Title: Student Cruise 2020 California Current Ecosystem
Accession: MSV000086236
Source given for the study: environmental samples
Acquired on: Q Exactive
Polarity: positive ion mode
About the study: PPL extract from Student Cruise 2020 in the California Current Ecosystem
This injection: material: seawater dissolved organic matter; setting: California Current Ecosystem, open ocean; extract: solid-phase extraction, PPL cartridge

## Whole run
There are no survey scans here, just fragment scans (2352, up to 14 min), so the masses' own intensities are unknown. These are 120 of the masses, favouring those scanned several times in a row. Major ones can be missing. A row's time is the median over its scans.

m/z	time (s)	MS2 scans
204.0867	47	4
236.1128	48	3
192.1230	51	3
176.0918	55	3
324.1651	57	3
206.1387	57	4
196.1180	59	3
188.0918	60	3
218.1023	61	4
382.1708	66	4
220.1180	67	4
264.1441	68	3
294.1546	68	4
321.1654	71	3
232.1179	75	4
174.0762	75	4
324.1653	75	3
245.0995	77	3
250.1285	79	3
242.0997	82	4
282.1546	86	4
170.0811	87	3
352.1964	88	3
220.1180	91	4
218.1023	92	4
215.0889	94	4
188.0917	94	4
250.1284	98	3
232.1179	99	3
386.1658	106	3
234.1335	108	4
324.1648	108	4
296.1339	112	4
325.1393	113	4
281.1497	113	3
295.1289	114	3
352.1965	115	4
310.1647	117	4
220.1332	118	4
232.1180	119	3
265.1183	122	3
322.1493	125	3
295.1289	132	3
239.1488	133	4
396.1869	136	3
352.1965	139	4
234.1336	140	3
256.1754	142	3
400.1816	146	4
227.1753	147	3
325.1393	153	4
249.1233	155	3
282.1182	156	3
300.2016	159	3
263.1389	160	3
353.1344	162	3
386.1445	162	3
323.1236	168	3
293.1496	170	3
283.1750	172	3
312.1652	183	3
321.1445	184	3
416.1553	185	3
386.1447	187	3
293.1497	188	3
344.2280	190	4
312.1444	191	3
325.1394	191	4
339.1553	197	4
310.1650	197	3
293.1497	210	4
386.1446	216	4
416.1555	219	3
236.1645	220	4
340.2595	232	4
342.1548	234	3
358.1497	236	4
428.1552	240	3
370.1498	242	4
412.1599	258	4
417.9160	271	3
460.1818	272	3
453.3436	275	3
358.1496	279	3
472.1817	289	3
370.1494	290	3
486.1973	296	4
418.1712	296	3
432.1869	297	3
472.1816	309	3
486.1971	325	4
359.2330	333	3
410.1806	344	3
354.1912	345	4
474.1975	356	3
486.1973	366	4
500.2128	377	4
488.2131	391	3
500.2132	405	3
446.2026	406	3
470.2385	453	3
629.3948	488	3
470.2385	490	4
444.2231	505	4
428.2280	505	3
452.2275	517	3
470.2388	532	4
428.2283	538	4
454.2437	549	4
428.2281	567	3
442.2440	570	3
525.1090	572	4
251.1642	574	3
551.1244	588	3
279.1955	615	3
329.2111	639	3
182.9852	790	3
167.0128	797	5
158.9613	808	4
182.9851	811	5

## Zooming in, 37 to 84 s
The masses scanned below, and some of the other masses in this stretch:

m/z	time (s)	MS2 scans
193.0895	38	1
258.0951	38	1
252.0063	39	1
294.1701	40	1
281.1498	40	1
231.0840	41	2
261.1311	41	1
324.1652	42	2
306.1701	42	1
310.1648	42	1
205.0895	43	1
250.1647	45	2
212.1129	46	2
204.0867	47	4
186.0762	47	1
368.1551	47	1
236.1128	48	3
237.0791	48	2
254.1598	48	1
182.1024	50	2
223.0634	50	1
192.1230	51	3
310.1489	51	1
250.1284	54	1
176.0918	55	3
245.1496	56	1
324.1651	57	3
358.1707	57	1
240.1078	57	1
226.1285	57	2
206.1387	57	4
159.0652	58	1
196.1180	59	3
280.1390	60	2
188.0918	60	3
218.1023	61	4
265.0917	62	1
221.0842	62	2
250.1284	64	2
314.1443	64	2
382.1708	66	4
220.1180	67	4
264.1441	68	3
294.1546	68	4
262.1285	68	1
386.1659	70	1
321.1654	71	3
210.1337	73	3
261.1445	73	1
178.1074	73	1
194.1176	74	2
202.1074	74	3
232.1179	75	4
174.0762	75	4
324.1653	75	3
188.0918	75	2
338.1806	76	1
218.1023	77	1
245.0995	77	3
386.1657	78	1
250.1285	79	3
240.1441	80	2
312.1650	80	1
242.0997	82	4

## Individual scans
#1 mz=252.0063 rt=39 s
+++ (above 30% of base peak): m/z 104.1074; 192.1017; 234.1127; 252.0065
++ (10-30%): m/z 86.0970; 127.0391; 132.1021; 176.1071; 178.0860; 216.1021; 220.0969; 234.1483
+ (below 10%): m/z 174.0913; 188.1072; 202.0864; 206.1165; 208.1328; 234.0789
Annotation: No confident formula. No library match.

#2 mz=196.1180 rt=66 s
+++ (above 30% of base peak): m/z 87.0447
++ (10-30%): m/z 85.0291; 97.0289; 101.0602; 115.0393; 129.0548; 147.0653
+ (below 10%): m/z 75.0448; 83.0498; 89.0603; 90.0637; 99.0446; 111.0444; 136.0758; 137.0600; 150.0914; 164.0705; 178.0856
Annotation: Ion formula C7H18NO5+; adduct and structure open. Likely class: Organooxygen compounds.
Peak assignments: 75.0448 = C3H7O2+; 85.0291 = C4H5O2+; 87.0447 = C4H7O2+; 97.0289 = C5H5O2+; 101.0602 = C5H9O2+; 111.0444 = C6H7O2+; 115.0393 = C5H7O3+; 129.0548 = C6H9O3+; 147.0653 = C6H11O4+

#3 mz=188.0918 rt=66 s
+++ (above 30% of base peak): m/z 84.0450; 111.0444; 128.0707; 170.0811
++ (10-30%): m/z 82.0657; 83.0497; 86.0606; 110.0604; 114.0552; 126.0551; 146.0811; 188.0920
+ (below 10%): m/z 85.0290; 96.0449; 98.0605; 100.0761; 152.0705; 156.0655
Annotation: Ion formula C8H14NO4+; adduct and structure open. Likely class: Organooxygen compounds. May be an in-source fragment.
Peak assignments: 82.0657 = C5H8N+; 83.0497 = C5H7O+; 84.0450 = C4H6NO+; 85.0290 = C4H5O2+; 86.0606 = C4H8NO+; 96.0449 = C5H6NO+; 98.0605 = C5H8NO+; 100.0761 = C5H10NO+; 110.0604 = C6H8NO+; 111.0444 = C6H7O2+; 114.0552 = C5H8NO2+; 126.0551 = C6H8NO2+; 128.0707 = C6H10NO2+; 146.0811 = C6H12NO3+; 152.0705 = C8H10NO2+; 156.0655 = C7H10NO3+; 170.0811 = C8H12NO3+; 188.0920 = precursor

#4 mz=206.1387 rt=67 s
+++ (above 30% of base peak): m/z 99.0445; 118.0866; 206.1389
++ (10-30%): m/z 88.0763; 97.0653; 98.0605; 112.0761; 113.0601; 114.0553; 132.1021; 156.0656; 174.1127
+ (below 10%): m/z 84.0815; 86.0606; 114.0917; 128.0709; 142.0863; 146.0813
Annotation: Ion formula C9H20NO4+; adduct and structure open.
Peak assignments: 84.0815 = C5H10N+; 86.0606 = C4H8NO+; 88.0763 = C4H10NO+; 97.0653 = C6H9O+; 98.0605 = C5H8NO+; 99.0445 = C5H7O2+; 112.0761 = C6H10NO+; 113.0601 = C6H9O2+; 114.0917 = C6H12NO+; 118.0866 = C5H12NO2+; 128.0709 = C6H10NO2+; 132.1021 = C6H14NO2+; 142.0863 = C7H12NO2+; 146.0813 = C6H12NO3+; 174.1127 = C8H16NO3+; 206.1389 = precursor

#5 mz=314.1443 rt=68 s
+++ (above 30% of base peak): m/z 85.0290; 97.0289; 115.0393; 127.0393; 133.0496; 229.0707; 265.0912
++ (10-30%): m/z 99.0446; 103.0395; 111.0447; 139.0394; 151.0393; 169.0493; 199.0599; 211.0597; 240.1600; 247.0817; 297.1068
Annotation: Ion C11H24NO9+, likely [M+NH4]+ of C11H20O9; structure open. Likely class: Organooxygen compounds.
Candidates for C11H20O9 [M+NH4]+, with the chance of each: COC(=O)C1(OC)CC(O)C(O)C(C(O)C(O)CO)O1 (0.19); something else (0.81)
Peak assignments: 85.0290 = C4H5O2+; 97.0289 = C5H5O2+; 99.0446 = C5H7O2+; 103.0395 = C4H7O3+; 111.0447 = C6H7O2+; 115.0393 = C5H7O3+; 127.0393 = C6H7O3+; 133.0496 = C5H9O4+; 139.0394 = C7H7O3+; 151.0393 = C8H7O3+; 169.0493 = C8H9O4+; 199.0599 = C9H11O5+; 229.0707 = C10H13O6+; 247.0817 = C10H15O7+

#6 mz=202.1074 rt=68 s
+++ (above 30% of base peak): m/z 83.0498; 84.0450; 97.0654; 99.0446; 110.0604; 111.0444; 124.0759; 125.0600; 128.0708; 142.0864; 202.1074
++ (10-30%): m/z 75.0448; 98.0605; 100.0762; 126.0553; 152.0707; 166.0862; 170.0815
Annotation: Ion formula C9H16NO4+; adduct and structure open. May be an in-source fragment.
Peak assignments: 75.0448 = C3H7O2+; 83.0498 = C5H7O+; 84.0450 = C4H6NO+; 97.0654 = C6H9O+; 98.0605 = C5H8NO+; 99.0446 = C5H7O2+; 100.0762 = C5H10NO+; 110.0604 = C6H8NO+; 111.0444 = C6H7O2+; 124.0759 = C7H10NO+; 125.0600 = C7H9O2+; 126.0553 = C6H8NO2+; 128.0708 = C6H10NO2+; 142.0864 = C7H12NO2+; 152.0707 = C8H10NO2+; 166.0862 = C9H12NO2+; 170.0815 = C8H12NO3+; 202.1074 = precursor

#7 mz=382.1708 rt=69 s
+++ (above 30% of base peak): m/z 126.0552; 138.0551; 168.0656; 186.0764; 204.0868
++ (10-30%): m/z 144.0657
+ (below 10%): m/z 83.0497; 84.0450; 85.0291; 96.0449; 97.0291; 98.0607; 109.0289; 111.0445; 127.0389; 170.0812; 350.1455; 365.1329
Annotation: Ion C15H28NO10+, likely [M+H]+ of C15H27NO10; structure open. Likely class: Organooxygen compounds.
Peak assignments: 83.0497 = C5H7O+; 84.0450 = C4H6NO+; 96.0449 = C5H6NO+; 98.0607 = C5H8NO+; 109.0289 = C6H5O2+; 111.0445 = C6H7O2+; 126.0552 = C6H8NO2+; 138.0551 = C7H8NO2+; 144.0657 = C6H10NO3+; 168.0656 = C8H10NO3+; 186.0764 = C8H12NO4+; 204.0868 = C8H14NO5+

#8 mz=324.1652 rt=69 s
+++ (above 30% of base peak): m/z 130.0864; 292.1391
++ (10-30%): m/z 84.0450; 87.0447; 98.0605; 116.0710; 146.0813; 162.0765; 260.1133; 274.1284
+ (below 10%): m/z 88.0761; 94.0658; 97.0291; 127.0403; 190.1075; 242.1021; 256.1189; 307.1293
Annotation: Ion C13H26NO8+, likely [M+H]+ of C13H25NO8; structure open. Likely class: Organooxygen compounds.
Peak assignments: 84.0450 = C4H6NO+; 87.0447 = C4H7O2+; 88.0761 = C4H10NO+; 94.0658 = C6H8N+; 97.0291 = C5H5O2+; 98.0605 = C5H8NO+; 116.0710 = C5H10NO2+; 127.0403 = C6H7O3+; 130.0864 = C6H12NO2+; 146.0813 = C6H12NO3+; 162.0765 = C6H12NO4+; 190.1075 = C8H16NO4+; 256.1189 = C12H18NO5+; 260.1133 = C11H18NO6+; 274.1284 = C12H20NO6+; 292.1391 = C12H22NO7+

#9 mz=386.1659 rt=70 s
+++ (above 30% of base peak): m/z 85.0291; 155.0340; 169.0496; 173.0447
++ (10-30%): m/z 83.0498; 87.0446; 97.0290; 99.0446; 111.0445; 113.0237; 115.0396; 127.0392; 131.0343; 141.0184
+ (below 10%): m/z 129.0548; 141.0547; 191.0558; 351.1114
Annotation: Ion C14H28NO11+, likely [M+NH4]+ of C14H24O11; structure open. Likely class: Organooxygen compounds.
Peak assignments: 83.0498 = C5H7O+; 85.0291 = C4H5O2+; 87.0446 = C4H7O2+; 97.0290 = C5H5O2+; 99.0446 = C5H7O2+; 111.0445 = C6H7O2+; 113.0237 = C5H5O3+; 115.0396 = C5H7O3+; 127.0392 = C6H7O3+; 129.0548 = C6H9O3+; 131.0343 = C5H7O4+; 141.0184 = C6H5O4+; 141.0547 = C7H9O3+; 155.0340 = C7H7O4+; 169.0496 = C8H9O4+; 173.0447 = C7H9O5+; 191.0558 = C7H11O6+

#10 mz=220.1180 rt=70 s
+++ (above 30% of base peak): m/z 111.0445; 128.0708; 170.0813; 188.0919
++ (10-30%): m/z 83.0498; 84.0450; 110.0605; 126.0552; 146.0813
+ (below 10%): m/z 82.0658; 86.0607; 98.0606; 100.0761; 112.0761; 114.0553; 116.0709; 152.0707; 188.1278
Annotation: Ion formula C9H18NO5+; adduct and structure open. Likely class: Organooxygen compounds.
Peak assignments: 82.0658 = C5H8N+; 83.0498 = C5H7O+; 84.0450 = C4H6NO+; 86.0607 = C4H8NO+; 100.0761 = C5H10NO+; 110.0605 = C6H8NO+; 111.0445 = C6H7O2+; 112.0761 = C6H10NO+; 114.0553 = C5H8NO2+; 116.0709 = C5H10NO2+; 126.0552 = C6H8NO2+; 128.0708 = C6H10NO2+; 146.0813 = C6H12NO3+; 152.0707 = C8H10NO2+; 170.0813 = C8H12NO3+; 188.0919 = C8H14NO4+

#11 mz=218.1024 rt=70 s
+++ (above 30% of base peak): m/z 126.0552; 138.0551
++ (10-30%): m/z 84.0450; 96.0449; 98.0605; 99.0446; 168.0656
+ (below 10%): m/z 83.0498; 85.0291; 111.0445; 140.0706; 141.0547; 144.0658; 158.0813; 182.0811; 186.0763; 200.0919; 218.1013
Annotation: Ion formula C9H16NO5+; adduct and structure open. Likely class: Organooxygen compounds.
Peak assignments: 83.0498 = C5H7O+; 84.0450 = C4H6NO+; 96.0449 = C5H6NO+; 98.0605 = C5H8NO+; 99.0446 = C5H7O2+; 111.0445 = C6H7O2+; 126.0552 = C6H8NO2+; 138.0551 = C7H8NO2+; 140.0706 = C7H10NO2+; 144.0658 = C6H10NO3+; 158.0813 = C7H12NO3+; 168.0656 = C8H10NO3+; 182.0811 = C9H12NO3+; 218.1013 = precursor

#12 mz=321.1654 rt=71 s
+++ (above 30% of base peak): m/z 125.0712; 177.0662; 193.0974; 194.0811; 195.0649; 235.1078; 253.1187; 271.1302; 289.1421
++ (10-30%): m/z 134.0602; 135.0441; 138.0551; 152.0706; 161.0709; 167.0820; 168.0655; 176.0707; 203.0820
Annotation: Ion C13H25N2O7+, likely [M+H]+ of C13H24N2O7; structure open.
Peak assignments: 125.0712 = C6H9N2O+; 134.0602 = C8H8NO+; 135.0441 = C8H7O2+; 138.0551 = C7H8NO2+; 152.0706 = C8H10NO2+; 161.0709 = C9H9N2O+; 167.0820 = C8H11N2O2+; 168.0655 = C8H10NO3+; 176.0707 = C10H10NO2+; 193.0974 = C10H13N2O2+; 194.0811 = C10H12NO3+; 195.0649 = C10H11O4+; 203.0820 = C11H11N2O2+; 235.1078 = C12H15N2O3+; 253.1187 = C12H17N2O4+; 271.1302 = C12H19N2O5+

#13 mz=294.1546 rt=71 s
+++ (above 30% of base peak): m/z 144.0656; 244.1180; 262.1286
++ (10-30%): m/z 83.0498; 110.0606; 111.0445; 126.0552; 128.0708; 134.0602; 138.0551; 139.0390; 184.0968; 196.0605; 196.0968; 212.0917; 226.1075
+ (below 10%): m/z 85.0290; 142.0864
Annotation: Ion formula C12H24NO7+; adduct and structure open. Likely class: Organooxygen compounds.
Peak assignments: 83.0498 = C5H7O+; 85.0290 = C4H5O2+; 110.0606 = C6H8NO+; 111.0445 = C6H7O2+; 126.0552 = C6H8NO2+; 128.0708 = C6H10NO2+; 134.0602 = C8H8NO+; 138.0551 = C7H8NO2+; 139.0390 = C7H7O3+; 142.0864 = C7H12NO2+; 144.0656 = C6H10NO3+; 184.0968 = C9H14NO3+; 196.0605 = C9H10NO4+; 196.0968 = C10H14NO3+; 212.0917 = C10H14NO4+; 226.1075 = C11H16NO4+; 244.1180 = C11H18NO5+; 262.1286 = C11H20NO6+

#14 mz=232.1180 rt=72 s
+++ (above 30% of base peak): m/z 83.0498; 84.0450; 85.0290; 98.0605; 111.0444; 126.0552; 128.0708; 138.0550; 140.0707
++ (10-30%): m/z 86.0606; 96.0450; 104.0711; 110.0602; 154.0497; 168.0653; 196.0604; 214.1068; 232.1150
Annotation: Ion formula C10H18NO5+; adduct and structure open.
Peak assignments: 83.0498 = C5H7O+; 84.0450 = C4H6NO+; 85.0290 = C4H5O2+; 86.0606 = C4H8NO+; 96.0450 = C5H6NO+; 98.0605 = C5H8NO+; 104.0711 = C4H10NO2+; 110.0602 = C6H8NO+; 111.0444 = C6H7O2+; 126.0552 = C6H8NO2+; 128.0708 = C6H10NO2+; 138.0550 = C7H8NO2+; 140.0707 = C7H10NO2+; 154.0497 = C7H8NO3+; 168.0653 = C8H10NO3+

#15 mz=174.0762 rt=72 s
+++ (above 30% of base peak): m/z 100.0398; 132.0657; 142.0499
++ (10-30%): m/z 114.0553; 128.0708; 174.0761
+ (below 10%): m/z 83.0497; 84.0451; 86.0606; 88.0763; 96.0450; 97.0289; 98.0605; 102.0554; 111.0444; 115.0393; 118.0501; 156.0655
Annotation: Ion C7H12NO4+, likely [M+H]+ of C7H11NO4; structure open.
Peak assignments: 86.0606 = C4H8NO+; 88.0763 = C4H10NO+; 96.0450 = C5H6NO+; 98.0605 = C5H8NO+; 100.0398 = C4H6NO2+; 102.0554 = C4H8NO2+; 111.0444 = C6H7O2+; 114.0553 = C5H8NO2+; 118.0501 = C4H8NO3+; 128.0708 = C6H10NO2+; 132.0657 = C5H10NO3+; 142.0499 = C6H8NO3+; 156.0655 = C7H10NO3+; 174.0761 = precursor

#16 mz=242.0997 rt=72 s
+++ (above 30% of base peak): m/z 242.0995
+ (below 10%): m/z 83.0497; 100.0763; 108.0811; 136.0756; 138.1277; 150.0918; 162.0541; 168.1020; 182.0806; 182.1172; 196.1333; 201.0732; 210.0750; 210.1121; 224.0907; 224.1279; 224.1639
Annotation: Ion C9H17NNaO5+, likely [M+Na]+ of C9H17NO5; structure open. Likely class: Organooxygen compounds. This ion alone may not settle the call.
Peak assignments: 83.0497 = C5H7O+; 100.0763 = C5H10NO+; 108.0811 = C7H10N+; 136.0756 = C8H10NO+; 150.0918 = C9H12NO+; 168.1020 = C9H14NO2+; 201.0732 = C7H14NaO5+; 210.0750 = C8H13NNaO4+; 224.0907 = C9H15NNaO4+; 242.0995 = precursor

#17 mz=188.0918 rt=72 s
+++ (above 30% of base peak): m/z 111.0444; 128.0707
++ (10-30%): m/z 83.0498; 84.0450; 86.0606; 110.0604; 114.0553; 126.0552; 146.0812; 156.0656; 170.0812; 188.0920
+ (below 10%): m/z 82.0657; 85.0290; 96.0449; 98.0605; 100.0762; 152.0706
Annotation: Ion formula C8H14NO4+; adduct and structure open. Likely class: Organooxygen compounds. May be an in-source fragment.
Peak assignments: 82.0657 = C5H8N+; 83.0498 = C5H7O+; 84.0450 = C4H6NO+; 85.0290 = C4H5O2+; 86.0606 = C4H8NO+; 96.0449 = C5H6NO+; 98.0605 = C5H8NO+; 100.0762 = C5H10NO+; 110.0604 = C6H8NO+; 111.0444 = C6H7O2+; 114.0553 = C5H8NO2+; 126.0552 = C6H8NO2+; 128.0707 = C6H10NO2+; 146.0812 = C6H12NO3+; 152.0706 = C8H10NO2+; 156.0656 = C7H10NO3+; 170.0812 = C8H12NO3+; 188.0920 = precursor

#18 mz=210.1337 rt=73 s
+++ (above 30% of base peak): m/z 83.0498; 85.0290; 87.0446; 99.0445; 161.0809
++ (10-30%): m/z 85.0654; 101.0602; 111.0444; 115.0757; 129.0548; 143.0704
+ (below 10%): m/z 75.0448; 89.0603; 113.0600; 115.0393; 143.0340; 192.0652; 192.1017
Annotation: Ion formula C8H20NO5+; adduct and structure open. Likely class: Organooxygen compounds.
Peak assignments: 75.0448 = C3H7O2+; 83.0498 = C5H7O+; 85.0290 = C4H5O2+; 85.0654 = C5H9O+; 87.0446 = C4H7O2+; 89.0603 = C4H9O2+; 99.0445 = C5H7O2+; 101.0602 = C5H9O2+; 111.0444 = C6H7O2+; 113.0600 = C6H9O2+; 115.0757 = C6H11O2+; 129.0548 = C6H9O3+; 143.0704 = C7H11O3+; 161.0809 = C7H13O4+

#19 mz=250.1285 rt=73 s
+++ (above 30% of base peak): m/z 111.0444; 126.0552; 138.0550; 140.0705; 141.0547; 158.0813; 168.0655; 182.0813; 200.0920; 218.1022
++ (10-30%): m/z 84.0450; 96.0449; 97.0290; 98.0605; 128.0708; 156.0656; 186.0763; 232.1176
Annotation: Ion C10H20NO6+, likely [M+H]+ of C10H19NO6; structure open. Likely class: Organooxygen compounds.
Peak assignments: 84.0450 = C4H6NO+; 96.0449 = C5H6NO+; 97.0290 = C5H5O2+; 98.0605 = C5H8NO+; 111.0444 = C6H7O2+; 126.0552 = C6H8NO2+; 128.0708 = C6H10NO2+; 138.0550 = C7H8NO2+; 140.0705 = C7H10NO2+; 141.0547 = C7H9O3+; 156.0656 = C7H10NO3+; 158.0813 = C7H12NO3+; 168.0655 = C8H10NO3+; 182.0813 = C9H12NO3+; 186.0763 = C8H12NO4+; 200.0920 = C9H14NO4+; 218.1022 = C9H16NO5+

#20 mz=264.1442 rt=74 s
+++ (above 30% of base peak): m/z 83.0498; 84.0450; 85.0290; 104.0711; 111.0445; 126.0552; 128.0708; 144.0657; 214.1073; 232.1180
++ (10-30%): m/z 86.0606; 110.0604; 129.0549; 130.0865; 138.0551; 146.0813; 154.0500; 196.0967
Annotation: Ion C11H22NO6+, likely [M+H]+ of C11H21NO6; structure open. Likely class: Organooxygen compounds.
Peak assignments: 83.0498 = C5H7O+; 84.0450 = C4H6NO+; 85.0290 = C4H5O2+; 86.0606 = C4H8NO+; 104.0711 = C4H10NO2+; 110.0604 = C6H8NO+; 111.0445 = C6H7O2+; 126.0552 = C6H8NO2+; 128.0708 = C6H10NO2+; 129.0549 = C6H9O3+; 130.0865 = C6H12NO2+; 138.0551 = C7H8NO2+; 144.0657 = C6H10NO3+; 146.0813 = C6H12NO3+; 196.0967 = C10H14NO3+; 214.1073 = C10H16NO4+; 232.1180 = C10H18NO5+

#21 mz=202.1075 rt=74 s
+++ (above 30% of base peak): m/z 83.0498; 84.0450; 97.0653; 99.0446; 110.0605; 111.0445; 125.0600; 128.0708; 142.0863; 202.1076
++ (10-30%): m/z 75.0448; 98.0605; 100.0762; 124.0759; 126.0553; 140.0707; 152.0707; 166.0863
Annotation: Ion formula C9H16NO4+; adduct and structure open. May be an in-source fragment.
Peak assignments: 75.0448 = C3H7O2+; 83.0498 = C5H7O+; 84.0450 = C4H6NO+; 97.0653 = C6H9O+; 98.0605 = C5H8NO+; 99.0446 = C5H7O2+; 100.0762 = C5H10NO+; 110.0605 = C6H8NO+; 111.0445 = C6H7O2+; 124.0759 = C7H10NO+; 125.0600 = C7H9O2+; 126.0553 = C6H8NO2+; 128.0708 = C6H10NO2+; 140.0707 = C7H10NO2+; 142.0863 = C7H12NO2+; 152.0707 = C8H10NO2+; 166.0863 = C9H12NO2+; 202.1076 = precursor

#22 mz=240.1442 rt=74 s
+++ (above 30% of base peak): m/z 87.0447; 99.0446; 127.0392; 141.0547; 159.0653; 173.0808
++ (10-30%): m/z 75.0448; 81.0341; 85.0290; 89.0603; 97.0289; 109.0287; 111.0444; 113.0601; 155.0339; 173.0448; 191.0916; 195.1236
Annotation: Ion formula C9H22NO6+; adduct and structure open.
Peak assignments: 75.0448 = C3H7O2+; 81.0341 = C5H5O+; 85.0290 = C4H5O2+; 87.0447 = C4H7O2+; 89.0603 = C4H9O2+; 97.0289 = C5H5O2+; 99.0446 = C5H7O2+; 109.0287 = C6H5O2+; 111.0444 = C6H7O2+; 113.0601 = C6H9O2+; 127.0392 = C6H7O3+; 141.0547 = C7H9O3+; 159.0653 = C7H11O4+; 173.0808 = C8H13O4+; 191.0916 = C8H15O5+; 195.1236 = C8H19O5+

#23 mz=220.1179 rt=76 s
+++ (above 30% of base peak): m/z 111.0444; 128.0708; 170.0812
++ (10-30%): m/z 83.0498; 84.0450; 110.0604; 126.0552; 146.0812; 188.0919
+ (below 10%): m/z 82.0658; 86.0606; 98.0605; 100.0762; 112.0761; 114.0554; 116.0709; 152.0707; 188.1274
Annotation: Ion formula C9H18NO5+; adduct and structure open. Likely class: Organooxygen compounds.
Peak assignments: 82.0658 = C5H8N+; 83.0498 = C5H7O+; 84.0450 = C4H6NO+; 86.0606 = C4H8NO+; 100.0762 = C5H10NO+; 110.0604 = C6H8NO+; 111.0444 = C6H7O2+; 112.0761 = C6H10NO+; 126.0552 = C6H8NO2+; 128.0708 = C6H10NO2+; 146.0812 = C6H12NO3+; 152.0707 = C8H10NO2+; 170.0812 = C8H12NO3+; 188.0919 = C8H14NO4+

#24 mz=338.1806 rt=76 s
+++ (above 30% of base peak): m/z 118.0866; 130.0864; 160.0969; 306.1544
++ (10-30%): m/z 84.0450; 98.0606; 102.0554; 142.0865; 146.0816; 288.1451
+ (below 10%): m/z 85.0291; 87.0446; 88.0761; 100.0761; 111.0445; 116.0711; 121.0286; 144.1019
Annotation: Ion C14H28NO8+, likely [M+H]+ of C14H27NO8; structure open. Likely class: Organooxygen compounds.
Peak assignments: 84.0450 = C4H6NO+; 85.0291 = C4H5O2+; 87.0446 = C4H7O2+; 88.0761 = C4H10NO+; 98.0606 = C5H8NO+; 100.0761 = C5H10NO+; 102.0554 = C4H8NO2+; 111.0445 = C6H7O2+; 116.0711 = C5H10NO2+; 118.0866 = C5H12NO2+; 121.0286 = C7H5O2+; 130.0864 = C6H12NO2+; 142.0865 = C7H12NO2+; 144.1019 = C7H14NO2+; 146.0816 = C6H12NO3+; 160.0969 = C7H14NO3+; 288.1451 = C13H22NO6+

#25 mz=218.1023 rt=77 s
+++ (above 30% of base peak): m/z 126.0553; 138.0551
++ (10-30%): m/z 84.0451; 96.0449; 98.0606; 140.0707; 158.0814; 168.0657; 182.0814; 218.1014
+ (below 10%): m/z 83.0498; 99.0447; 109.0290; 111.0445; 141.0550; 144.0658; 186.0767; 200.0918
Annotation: Ion formula C9H16NO5+; adduct and structure open.
Peak assignments: 83.0498 = C5H7O+; 84.0451 = C4H6NO+; 96.0449 = C5H6NO+; 98.0606 = C5H8NO+; 99.0447 = C5H7O2+; 109.0290 = C6H5O2+; 111.0445 = C6H7O2+; 126.0553 = C6H8NO2+; 138.0551 = C7H8NO2+; 140.0707 = C7H10NO2+; 141.0550 = C7H9O3+; 144.0658 = C6H10NO3+; 158.0814 = C7H12NO3+; 168.0657 = C8H10NO3+; 182.0814 = C9H12NO3+; 186.0767 = C8H12NO4+; 200.0918 = C9H14NO4+; 218.1014 = precursor

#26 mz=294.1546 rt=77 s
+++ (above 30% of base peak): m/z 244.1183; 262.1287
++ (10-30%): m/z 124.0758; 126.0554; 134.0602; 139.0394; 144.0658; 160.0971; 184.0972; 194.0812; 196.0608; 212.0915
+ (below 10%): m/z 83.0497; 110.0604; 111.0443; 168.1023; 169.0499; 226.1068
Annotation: Ion C12H24NO7+, likely [M+H]+ of C12H23NO7; structure open. Likely class: Organooxygen compounds.
Peak assignments: 83.0497 = C5H7O+; 110.0604 = C6H8NO+; 111.0443 = C6H7O2+; 124.0758 = C7H10NO+; 126.0554 = C6H8NO2+; 134.0602 = C8H8NO+; 139.0394 = C7H7O3+; 144.0658 = C6H10NO3+; 160.0971 = C7H14NO3+; 168.1023 = C9H14NO2+; 184.0972 = C9H14NO3+; 194.0812 = C10H12NO3+; 196.0608 = C9H10NO4+; 212.0915 = C10H14NO4+; 244.1183 = C11H18NO5+; 262.1287 = C11H20NO6+

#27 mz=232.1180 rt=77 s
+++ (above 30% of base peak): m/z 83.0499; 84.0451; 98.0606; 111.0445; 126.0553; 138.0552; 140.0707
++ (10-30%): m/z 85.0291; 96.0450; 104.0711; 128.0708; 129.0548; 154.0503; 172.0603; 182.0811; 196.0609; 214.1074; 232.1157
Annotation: Appears at about the same time as scan 19, and the two masses fit one molecule, C10H19NO6, as [M+H]+ there and [M+H-H2O]+ here. That would make the ion C10H18NO5+.
Peak assignments: 83.0499 = C5H7O+; 84.0451 = C4H6NO+; 85.0291 = C4H5O2+; 96.0450 = C5H6NO+; 98.0606 = C5H8NO+; 104.0711 = C4H10NO2+; 111.0445 = C6H7O2+; 126.0553 = C6H8NO2+; 128.0708 = C6H10NO2+; 129.0548 = C6H9O3+; 138.0552 = C7H8NO2+; 140.0707 = C7H10NO2+; 154.0503 = C7H8NO3+; 172.0603 = C7H10NO4+; 182.0811 = C9H12NO3+; 214.1074 = C10H16NO4+

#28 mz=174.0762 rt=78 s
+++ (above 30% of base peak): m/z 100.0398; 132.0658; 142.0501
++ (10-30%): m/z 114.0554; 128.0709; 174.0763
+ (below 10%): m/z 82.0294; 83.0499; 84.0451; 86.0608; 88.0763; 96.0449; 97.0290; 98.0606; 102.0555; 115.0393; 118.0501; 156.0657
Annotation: Ion C7H12NO4+, likely [M+H]+ of C7H11NO4; structure open.
Peak assignments: 82.0294 = C4H4NO+; 86.0608 = C4H8NO+; 88.0763 = C4H10NO+; 96.0449 = C5H6NO+; 97.0290 = C5H5O2+; 98.0606 = C5H8NO+; 100.0398 = C4H6NO2+; 102.0555 = C4H8NO2+; 114.0554 = C5H8NO2+; 118.0501 = C4H8NO3+; 128.0709 = C6H10NO2+; 132.0658 = C5H10NO3+; 142.0501 = C6H8NO3+; 156.0657 = C7H10NO3+; 174.0763 = precursor

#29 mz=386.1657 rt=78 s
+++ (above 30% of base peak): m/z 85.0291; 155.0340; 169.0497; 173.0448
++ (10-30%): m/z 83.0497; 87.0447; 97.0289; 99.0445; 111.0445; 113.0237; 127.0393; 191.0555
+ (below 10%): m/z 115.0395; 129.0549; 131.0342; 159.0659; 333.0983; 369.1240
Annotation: Ion C14H28NO11+, likely [M+NH4]+ of C14H24O11; structure open. Likely class: Organooxygen compounds.
Peak assignments: 83.0497 = C5H7O+; 85.0291 = C4H5O2+; 87.0447 = C4H7O2+; 97.0289 = C5H5O2+; 99.0445 = C5H7O2+; 111.0445 = C6H7O2+; 113.0237 = C5H5O3+; 115.0395 = C5H7O3+; 127.0393 = C6H7O3+; 129.0549 = C6H9O3+; 131.0342 = C5H7O4+; 155.0340 = C7H7O4+; 159.0659 = C7H11O4+; 169.0497 = C8H9O4+; 173.0448 = C7H9O5+; 191.0555 = C7H11O6+

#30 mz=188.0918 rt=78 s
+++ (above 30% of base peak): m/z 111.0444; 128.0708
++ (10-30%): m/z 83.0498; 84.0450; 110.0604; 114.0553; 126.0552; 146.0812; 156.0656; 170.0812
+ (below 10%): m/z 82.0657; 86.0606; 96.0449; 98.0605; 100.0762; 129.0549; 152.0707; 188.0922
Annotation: Ion formula C8H14NO4+; adduct and structure open. Likely class: Organooxygen compounds. May be an in-source fragment.
Peak assignments: 82.0657 = C5H8N+; 83.0498 = C5H7O+; 84.0450 = C4H6NO+; 86.0606 = C4H8NO+; 96.0449 = C5H6NO+; 98.0605 = C5H8NO+; 100.0762 = C5H10NO+; 110.0604 = C6H8NO+; 111.0444 = C6H7O2+; 114.0553 = C5H8NO2+; 126.0552 = C6H8NO2+; 128.0708 = C6H10NO2+; 146.0812 = C6H12NO3+; 152.0707 = C8H10NO2+; 156.0656 = C7H10NO3+; 170.0812 = C8H12NO3+; 188.0922 = precursor

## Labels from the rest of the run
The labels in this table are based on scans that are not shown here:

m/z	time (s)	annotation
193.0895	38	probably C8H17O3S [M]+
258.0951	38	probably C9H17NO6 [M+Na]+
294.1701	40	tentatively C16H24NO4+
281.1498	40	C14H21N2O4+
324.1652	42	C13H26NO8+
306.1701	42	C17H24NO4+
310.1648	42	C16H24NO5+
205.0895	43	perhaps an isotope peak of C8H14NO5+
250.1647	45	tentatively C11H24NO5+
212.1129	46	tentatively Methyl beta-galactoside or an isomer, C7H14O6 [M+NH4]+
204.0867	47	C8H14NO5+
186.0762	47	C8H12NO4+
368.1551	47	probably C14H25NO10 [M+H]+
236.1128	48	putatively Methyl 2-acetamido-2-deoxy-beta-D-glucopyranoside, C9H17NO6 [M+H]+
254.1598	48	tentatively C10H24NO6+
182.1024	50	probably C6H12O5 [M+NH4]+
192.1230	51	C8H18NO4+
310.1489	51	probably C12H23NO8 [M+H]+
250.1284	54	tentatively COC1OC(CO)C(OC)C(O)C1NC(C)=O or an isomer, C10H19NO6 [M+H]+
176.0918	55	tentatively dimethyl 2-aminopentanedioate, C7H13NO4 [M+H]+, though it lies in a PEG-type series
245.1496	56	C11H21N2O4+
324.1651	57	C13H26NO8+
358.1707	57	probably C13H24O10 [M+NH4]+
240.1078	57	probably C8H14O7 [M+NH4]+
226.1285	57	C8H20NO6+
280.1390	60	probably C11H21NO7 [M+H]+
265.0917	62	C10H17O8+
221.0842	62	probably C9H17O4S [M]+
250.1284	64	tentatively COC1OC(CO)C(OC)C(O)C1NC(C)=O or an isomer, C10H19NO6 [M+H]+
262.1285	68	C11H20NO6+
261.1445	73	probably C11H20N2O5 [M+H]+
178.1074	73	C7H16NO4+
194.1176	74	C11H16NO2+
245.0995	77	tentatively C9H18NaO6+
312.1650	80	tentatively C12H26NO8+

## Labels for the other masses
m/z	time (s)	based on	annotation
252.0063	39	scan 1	unknown
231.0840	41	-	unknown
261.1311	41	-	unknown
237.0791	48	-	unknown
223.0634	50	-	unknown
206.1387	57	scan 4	C9H20NO4+
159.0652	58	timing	probably [M+H-NH3]+ of the molecule that gives 176.0918 (tentatively dimethyl 2-aminopentanedioate), though it lies in a PEG-type series
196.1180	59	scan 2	C7H18NO5+
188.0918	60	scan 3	C8H14NO4+
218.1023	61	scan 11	C9H16NO5+
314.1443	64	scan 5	probably C11H20O9 [M+NH4]+
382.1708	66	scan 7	probably C15H27NO10 [M+H]+
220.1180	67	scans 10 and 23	C9H18NO5+, in a PEG-type series, so probably a contaminant
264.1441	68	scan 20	probably C11H21NO6 [M+H]+, in a PEG-type series, so probably a contaminant
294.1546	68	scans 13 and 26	probably C12H23NO7 [M+H]+
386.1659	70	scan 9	probably C14H24O11 [M+NH4]+
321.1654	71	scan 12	probably C13H24N2O7 [M+H]+
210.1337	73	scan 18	C8H20NO5+
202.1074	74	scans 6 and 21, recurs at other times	C9H16NO4+ (perhaps background, or a peak's tail)
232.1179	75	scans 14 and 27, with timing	probably [M+H-H2O]+ of the molecule that gives 250.1285 (C10H19NO6)
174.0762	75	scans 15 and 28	probably C7H11NO4 [M+H]+
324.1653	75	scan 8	probably C13H25NO8 [M+H]+
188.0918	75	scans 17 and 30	C8H14NO4+
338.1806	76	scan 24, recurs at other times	probably C14H27NO8 [M+H]+ (perhaps background, or a peak's tail)
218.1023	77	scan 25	C9H16NO5+
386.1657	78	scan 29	probably C14H24O11 [M+NH4]+
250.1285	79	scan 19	probably C10H19NO6 [M+H]+
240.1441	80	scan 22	C9H22NO6+
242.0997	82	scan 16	probably C9H17NO5 [M+Na]+

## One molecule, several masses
- At 55 s, 2 masses probably come from one molecule, tentatively dimethyl 2-aminopentanedioate (C7H13NO4), though it lies in a PEG-type series: 176.0918 [M+H]+ and 159.0652 [M+H-NH3]+.
- At 79 s, 2 masses probably come from one molecule, C10H19NO6: 250.1285 [M+H]+ and 232.1179 [M+H-H2O]+.